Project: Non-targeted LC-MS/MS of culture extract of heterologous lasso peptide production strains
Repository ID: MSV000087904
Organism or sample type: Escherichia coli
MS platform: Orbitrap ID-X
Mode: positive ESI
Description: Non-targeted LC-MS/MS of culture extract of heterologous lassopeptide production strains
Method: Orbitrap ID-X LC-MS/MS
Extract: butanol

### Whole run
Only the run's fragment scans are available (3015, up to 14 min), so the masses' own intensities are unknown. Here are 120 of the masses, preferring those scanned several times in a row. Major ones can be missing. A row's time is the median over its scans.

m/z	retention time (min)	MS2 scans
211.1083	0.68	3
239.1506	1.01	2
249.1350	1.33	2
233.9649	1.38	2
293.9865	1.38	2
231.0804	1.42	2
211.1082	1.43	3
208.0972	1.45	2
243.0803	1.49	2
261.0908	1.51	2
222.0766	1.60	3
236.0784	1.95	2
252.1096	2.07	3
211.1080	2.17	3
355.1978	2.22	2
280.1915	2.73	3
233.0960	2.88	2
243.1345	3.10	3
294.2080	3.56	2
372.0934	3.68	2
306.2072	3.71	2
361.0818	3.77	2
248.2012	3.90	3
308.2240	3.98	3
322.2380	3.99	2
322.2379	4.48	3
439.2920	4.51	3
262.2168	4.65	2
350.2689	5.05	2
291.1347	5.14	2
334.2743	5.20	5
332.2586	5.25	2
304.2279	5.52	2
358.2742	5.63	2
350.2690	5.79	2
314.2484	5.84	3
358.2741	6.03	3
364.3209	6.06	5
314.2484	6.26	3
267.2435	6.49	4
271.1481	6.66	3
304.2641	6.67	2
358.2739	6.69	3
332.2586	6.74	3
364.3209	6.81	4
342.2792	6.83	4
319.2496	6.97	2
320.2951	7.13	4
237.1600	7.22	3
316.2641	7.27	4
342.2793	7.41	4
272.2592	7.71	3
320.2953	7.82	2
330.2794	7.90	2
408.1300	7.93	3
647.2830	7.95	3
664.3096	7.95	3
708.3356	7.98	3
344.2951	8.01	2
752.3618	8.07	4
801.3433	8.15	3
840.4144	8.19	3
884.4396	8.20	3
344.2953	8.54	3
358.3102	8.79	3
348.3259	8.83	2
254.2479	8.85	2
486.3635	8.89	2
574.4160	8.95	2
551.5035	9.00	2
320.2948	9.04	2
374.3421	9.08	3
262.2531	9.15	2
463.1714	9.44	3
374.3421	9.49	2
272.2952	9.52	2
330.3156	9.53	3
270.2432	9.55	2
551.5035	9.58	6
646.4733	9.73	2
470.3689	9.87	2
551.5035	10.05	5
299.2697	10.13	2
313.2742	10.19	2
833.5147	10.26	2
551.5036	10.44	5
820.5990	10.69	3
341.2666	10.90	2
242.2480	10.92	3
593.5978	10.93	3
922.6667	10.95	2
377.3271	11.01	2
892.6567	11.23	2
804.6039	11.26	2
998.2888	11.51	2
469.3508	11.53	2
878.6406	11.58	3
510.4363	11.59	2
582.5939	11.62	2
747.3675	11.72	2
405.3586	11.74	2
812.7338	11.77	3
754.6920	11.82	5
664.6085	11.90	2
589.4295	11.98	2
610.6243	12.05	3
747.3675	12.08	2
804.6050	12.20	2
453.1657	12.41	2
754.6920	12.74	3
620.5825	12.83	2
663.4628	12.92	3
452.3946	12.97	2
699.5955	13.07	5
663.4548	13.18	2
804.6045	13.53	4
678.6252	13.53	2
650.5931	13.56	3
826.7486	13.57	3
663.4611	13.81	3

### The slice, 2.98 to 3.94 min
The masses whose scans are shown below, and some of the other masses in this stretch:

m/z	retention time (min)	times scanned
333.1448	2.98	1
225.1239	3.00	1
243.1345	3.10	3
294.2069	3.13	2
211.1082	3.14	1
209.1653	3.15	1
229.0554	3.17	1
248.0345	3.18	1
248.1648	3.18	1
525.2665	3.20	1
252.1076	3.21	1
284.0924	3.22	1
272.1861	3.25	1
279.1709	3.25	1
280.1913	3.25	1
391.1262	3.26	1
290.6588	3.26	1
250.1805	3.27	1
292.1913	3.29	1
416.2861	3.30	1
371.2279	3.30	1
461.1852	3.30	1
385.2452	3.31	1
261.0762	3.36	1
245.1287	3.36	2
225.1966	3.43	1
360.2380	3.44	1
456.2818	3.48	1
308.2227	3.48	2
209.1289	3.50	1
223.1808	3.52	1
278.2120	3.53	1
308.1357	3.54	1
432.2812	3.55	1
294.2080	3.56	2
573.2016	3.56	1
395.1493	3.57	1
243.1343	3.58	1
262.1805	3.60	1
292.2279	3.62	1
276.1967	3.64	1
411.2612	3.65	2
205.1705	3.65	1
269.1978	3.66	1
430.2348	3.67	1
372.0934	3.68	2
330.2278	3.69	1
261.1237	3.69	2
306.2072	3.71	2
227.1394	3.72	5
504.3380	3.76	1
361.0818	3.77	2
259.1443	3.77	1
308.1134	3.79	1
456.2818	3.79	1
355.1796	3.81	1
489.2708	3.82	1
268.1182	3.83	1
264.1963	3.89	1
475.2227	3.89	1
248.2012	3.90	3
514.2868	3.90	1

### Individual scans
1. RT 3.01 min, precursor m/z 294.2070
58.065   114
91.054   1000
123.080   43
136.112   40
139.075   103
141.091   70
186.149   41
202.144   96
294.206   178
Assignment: Peaks explained: 202.144 C10H20NO3+, 139.075 C8H11O2+, 91.054 C7H7+, 58.065 C3H8N+. Best ion formula, uncertain: C17H28NO3+.

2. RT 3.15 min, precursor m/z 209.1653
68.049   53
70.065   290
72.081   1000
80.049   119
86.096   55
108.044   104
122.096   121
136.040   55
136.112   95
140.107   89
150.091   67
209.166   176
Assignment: Assigned product ions: 136.112 C9H14N+, 122.096 C8H12N+, 108.044 C6H6NO+, 80.049 C5H6N+, 72.081 C4H10N+, 70.065 C4H8N+. Likely formula C12H20N2O ([M+H]+, ion C12H21N2O+).

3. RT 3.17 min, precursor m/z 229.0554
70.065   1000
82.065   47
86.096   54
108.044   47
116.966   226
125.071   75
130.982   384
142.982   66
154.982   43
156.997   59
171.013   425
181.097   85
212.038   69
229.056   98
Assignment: Unknown.

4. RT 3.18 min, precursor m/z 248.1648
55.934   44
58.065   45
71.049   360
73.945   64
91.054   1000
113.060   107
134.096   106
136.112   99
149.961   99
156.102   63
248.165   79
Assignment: Composition C15H22NO2+; not identified further.

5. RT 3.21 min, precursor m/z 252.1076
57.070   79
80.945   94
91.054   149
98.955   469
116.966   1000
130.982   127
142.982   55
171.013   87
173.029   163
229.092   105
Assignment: Small ions: 57.070 C4H9+.

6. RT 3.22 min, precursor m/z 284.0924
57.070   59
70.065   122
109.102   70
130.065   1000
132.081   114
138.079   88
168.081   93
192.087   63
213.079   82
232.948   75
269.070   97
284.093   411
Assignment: Best ion formula, uncertain: C16H14NO4+. This ion alone may not settle the call.

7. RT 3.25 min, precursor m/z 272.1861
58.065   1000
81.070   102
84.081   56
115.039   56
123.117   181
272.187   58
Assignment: Likely formula C14H25NO4 ([M+H]+, ion C14H26NO4+). Class: Fatty Acyls.
Candidates for C14H25NO4 [M+H]+, with the chance of each:
COC(=O)CCC(=O)OC1CC(C)(C)NC(C)(C)C1 25%
CC1(C)CC(OC(=O)CCCC(=O)O)CC(C)(C)N1 23%
CC(CC(=O)OC1CC(C)(C)NC(C)(C)C1)C(=O)O 4%
none of these 48%

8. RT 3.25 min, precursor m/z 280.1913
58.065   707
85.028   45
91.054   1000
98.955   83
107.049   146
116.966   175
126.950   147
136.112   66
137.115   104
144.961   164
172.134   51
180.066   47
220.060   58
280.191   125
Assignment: Fragments: 91.054 C7H7+, 58.065 C3H8N+. Best ion formula, uncertain: C16H26NO3+.

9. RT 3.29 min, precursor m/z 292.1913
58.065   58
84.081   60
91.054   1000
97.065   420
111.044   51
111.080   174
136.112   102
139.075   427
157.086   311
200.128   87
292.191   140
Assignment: Assigned product ions: 139.075 C8H11O2+, 91.054 C7H7+. Best ion formula, uncertain: C17H26NO3+. Class: Benzene and substituted derivatives.

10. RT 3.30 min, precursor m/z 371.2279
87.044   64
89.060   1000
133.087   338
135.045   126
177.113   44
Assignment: Assigned ions: 133.087 C6H13O3+, 89.060 C4H9O2+, 87.044 C4H7O2+. [M+H]+ of C16H34O9: Octaethylene glycol, OCCOCCOCCOCCOCCOCCOCCOCCO, or an isomer much like it. Class: Organooxygen compounds.
Candidates for C16H34O9 [M+H]+, with the chance of each:
Octaethylene glycol, OCCOCCOCCOCCOCCOCCOCCOCCO 45%
none of these 55%

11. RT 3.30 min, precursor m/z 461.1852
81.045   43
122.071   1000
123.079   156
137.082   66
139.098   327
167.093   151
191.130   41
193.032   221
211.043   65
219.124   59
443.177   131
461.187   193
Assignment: Small ions: 167.093 C7H11N4O+, 139.098 C6H11N4+, 122.071 C6H8N3+. Ranked ion formulas (unconfirmed): C22H29N4O5S+ 0.12.

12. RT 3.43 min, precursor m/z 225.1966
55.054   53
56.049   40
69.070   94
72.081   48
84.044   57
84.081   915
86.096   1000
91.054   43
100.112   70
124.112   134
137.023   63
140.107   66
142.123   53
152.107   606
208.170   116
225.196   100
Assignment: Likely formula C13H24N2O ([M+H]+, ion C13H25N2O+).

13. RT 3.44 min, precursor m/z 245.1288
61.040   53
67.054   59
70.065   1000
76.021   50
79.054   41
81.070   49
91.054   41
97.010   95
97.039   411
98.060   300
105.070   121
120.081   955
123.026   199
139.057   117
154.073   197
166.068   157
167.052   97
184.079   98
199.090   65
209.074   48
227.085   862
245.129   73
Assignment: Likely formula C14H16N2O2 ([M+H]+, ion C14H17N2O2+).
Candidates for C14H16N2O2 [M+H]+, with the chance of each:
cyclo(L-Phe-D-Pro), O=C1NC(Cc2ccccc2)C(=O)N2CCCC12 34%
none of these 66%

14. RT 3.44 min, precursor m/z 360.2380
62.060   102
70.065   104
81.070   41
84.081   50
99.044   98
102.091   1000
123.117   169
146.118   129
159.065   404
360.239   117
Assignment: Likely formula C18H33NO6 ([M+H]+, ion C18H34NO6+).
Candidates for C18H33NO6 [M+H]+, with the chance of each:
COC(=O)CCC(=O)OC1CC(C)(C)N(OCC(C)(C)O)C(C)(C)C1 4%
CC(C)(O)CON1C(C)(C)CC(OC(=O)CCCC(=O)O)CC1(C)C 3%
CC1(C)CC(O)CC(C)(C)N1CCOCCOC(=O)CCCC(=O)O (in silico) 3%
none of these 90%

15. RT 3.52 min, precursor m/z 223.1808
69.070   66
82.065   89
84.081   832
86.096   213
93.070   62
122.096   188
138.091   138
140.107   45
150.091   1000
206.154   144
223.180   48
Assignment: Likely formula C13H22N2O ([M+H]+, ion C13H23N2O+).

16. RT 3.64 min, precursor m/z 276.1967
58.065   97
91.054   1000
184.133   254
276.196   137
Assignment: Composition C17H26NO2+; not identified further. Class: Benzene and substituted derivatives.

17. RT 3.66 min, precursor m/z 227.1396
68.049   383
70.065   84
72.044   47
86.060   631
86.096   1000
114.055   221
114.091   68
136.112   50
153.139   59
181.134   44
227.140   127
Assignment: Level 3: C11H18N2O3 | [M+H]+ | cyclo(L-Leu-L-4-Hyp) or isomer | CC(C)CC1NC(=O)C2CC(O)CN2C1=O. Class: Carboxylic acids and derivatives.

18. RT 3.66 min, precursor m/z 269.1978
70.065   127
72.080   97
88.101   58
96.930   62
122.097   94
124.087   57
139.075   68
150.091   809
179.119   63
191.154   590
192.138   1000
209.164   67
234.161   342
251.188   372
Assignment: Precursor loses H2O + NH3 to 234.161. Small ions: 150.091 C9H12NO+, 124.087 C6H10N3+, 122.097 C8H12N+, 72.080 C4H10N+, 70.065 C4H8N+. Ranked ion formulas (unconfirmed): C13H25N4O2+ 0.34.

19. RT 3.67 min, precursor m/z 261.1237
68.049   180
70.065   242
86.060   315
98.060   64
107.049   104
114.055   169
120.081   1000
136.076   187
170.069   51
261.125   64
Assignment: Fragment formulas: 120.081 C8H10N+, 86.060 C4H8NO+. Likely formula C14H16N2O3 ([M+H]+, ion C14H17N2O3+). Class: Carboxylic acids and derivatives.

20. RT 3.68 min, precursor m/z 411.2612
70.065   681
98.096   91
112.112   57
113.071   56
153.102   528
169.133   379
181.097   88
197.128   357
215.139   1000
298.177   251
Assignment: Likely formula C20H34N4O5 ([M+H]+, ion C20H35N4O5+). Class: Polypeptides.

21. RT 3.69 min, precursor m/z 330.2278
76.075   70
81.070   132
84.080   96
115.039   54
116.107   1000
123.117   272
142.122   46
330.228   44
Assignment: Fragment formulas: 123.117 C9H15+, 116.107 C6H14NO+, 84.080 C5H10N+, 81.070 C6H9+. Likely formula C17H31NO5 ([M+H]+, ion C17H32NO5+). Class: Fatty Acyls.
Candidates for C17H31NO5 [M+H]+, with the chance of each:
COCCN1C(C)(C)CC(OC(=O)CCCC(=O)O)CC1(C)C (in silico) 9%
COCCN1C(C)(C)CC(OC(=O)CCC(=O)OC)CC1(C)C (in silico) 6%
none of these 85%

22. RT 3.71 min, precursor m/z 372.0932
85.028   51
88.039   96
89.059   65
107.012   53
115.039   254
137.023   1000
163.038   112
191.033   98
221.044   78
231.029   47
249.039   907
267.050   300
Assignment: Fragments: 267.050 C12H11O7+, 249.039 C12H9O6+, 191.033 C10H7O4+, 163.038 C9H7O3+, 137.023 C7H5O3+, 115.039 C5H7O3+. Level 4: C15H18NO10+.

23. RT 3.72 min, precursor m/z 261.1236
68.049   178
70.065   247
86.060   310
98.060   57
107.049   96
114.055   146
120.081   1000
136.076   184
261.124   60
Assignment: Likely formula C14H16N2O3 ([M+H]+, ion C14H17N2O3+). Class: Carboxylic acids and derivatives.

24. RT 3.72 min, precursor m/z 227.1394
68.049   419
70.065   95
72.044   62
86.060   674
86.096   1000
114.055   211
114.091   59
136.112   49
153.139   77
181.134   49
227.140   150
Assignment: Marker ions: 86.096 leucine/isoleucine immonium. Level 3: C11H18N2O3 | [M+H]+ | cyclo(L-Leu-L-4-Hyp) or isomer | CC(C)CC1NC(=O)C2CC(O)CN2C1=O. (Organic acids and derivatives / Carboxylic acids and derivatives)

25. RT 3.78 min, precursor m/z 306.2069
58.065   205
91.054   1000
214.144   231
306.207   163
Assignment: Fragments: 214.144 C11H20NO3+, 91.054 C7H7+. Ion C18H28NO3+; neutral C18H27NO3, RDBE 6; structure open.

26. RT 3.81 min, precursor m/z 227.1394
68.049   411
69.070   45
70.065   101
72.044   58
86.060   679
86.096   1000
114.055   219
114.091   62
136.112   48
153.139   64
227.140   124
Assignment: Peaks explained: 86.096 C5H12N+, 86.060 C4H8NO+. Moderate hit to cyclo(L-Leu-L-4-Hyp), CC(C)CC1NC(=O)C2CC(O)CN2C1=O; C11H18N2O3 as [M+H]+. The formula is firmer than the structure. Belongs to Organic acids and derivatives / Carboxylic acids and derivatives.

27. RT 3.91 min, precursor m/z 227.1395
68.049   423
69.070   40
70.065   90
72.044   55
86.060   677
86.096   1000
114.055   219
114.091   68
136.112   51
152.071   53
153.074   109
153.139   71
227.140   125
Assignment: Characteristic ions: 86.096 leucine/isoleucine immonium, 70.065 pyrrolinium (proline/pyrrolidine immonium). C11H18N2O3, [M+H]+: cyclo(L-Leu-L-4-Hyp) or an isomer (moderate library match). CC(C)CC1NC(=O)C2CC(O)CN2C1=O. Class: Carboxylic acids and derivatives.

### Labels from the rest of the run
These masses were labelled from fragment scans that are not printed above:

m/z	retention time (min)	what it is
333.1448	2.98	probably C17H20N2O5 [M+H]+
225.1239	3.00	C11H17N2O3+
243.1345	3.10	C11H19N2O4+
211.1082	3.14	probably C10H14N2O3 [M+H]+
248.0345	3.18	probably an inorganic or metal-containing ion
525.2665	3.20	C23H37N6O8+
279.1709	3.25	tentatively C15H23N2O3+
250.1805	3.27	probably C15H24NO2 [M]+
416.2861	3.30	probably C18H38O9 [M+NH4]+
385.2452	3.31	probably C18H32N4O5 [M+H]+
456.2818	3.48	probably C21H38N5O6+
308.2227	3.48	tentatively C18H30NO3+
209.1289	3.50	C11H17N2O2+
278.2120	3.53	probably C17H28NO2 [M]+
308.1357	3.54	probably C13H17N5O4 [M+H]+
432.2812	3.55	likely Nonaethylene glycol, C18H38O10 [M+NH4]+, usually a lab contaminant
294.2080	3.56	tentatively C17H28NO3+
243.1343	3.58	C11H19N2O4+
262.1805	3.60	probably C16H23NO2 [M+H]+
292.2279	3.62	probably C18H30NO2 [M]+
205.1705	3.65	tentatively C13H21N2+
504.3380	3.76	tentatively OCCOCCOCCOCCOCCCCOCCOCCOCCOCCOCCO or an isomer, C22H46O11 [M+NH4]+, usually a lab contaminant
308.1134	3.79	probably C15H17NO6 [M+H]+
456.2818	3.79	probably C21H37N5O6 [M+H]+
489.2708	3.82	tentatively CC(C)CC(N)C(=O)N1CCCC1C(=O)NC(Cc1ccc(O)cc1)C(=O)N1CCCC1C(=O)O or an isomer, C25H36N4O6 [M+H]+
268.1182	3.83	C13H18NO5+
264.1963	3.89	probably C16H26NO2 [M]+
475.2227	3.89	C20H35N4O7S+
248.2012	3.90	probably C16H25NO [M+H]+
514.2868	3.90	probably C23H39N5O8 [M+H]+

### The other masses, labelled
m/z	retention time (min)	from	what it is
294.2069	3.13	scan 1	tentatively C17H28NO3+
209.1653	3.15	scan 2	probably C12H20N2O [M+H]+
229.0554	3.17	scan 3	unlabelled
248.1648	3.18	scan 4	C15H22NO2+
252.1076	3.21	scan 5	unlabelled
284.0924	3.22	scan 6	tentatively C16H14NO4+
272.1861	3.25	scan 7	probably C14H25NO4 [M+H]+
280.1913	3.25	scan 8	tentatively C16H26NO3+
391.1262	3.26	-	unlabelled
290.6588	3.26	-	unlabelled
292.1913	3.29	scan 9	tentatively C17H26NO3+
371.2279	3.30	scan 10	Octaethylene glycol or an isomer, C16H34O9 [M+H]+, usually a lab contaminant
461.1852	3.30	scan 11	unlabelled
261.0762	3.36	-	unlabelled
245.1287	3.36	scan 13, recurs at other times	probably C14H16N2O2 [M+H]+ (perhaps background, or a peak's tail)
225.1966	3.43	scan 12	probably C13H24N2O [M+H]+
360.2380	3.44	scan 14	probably C18H33NO6 [M+H]+
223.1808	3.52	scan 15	probably C13H22N2O [M+H]+
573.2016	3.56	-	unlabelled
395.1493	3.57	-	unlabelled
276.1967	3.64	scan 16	C17H26NO2+
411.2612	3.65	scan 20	probably C20H34N4O5 [M+H]+
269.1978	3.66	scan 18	unlabelled
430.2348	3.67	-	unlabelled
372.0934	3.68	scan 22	C15H18NO10+
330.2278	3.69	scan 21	probably C17H31NO5 [M+H]+
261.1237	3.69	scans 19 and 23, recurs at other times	probably C14H16N2O3 [M+H]+ (perhaps background, or a peak's tail)
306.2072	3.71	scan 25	C18H28NO3+
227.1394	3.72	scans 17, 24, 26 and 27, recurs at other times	tentatively cyclo(L-Leu-L-4-Hyp) or an isomer, C11H18N2O3 [M+H]+ (perhaps background, or a peak's tail)
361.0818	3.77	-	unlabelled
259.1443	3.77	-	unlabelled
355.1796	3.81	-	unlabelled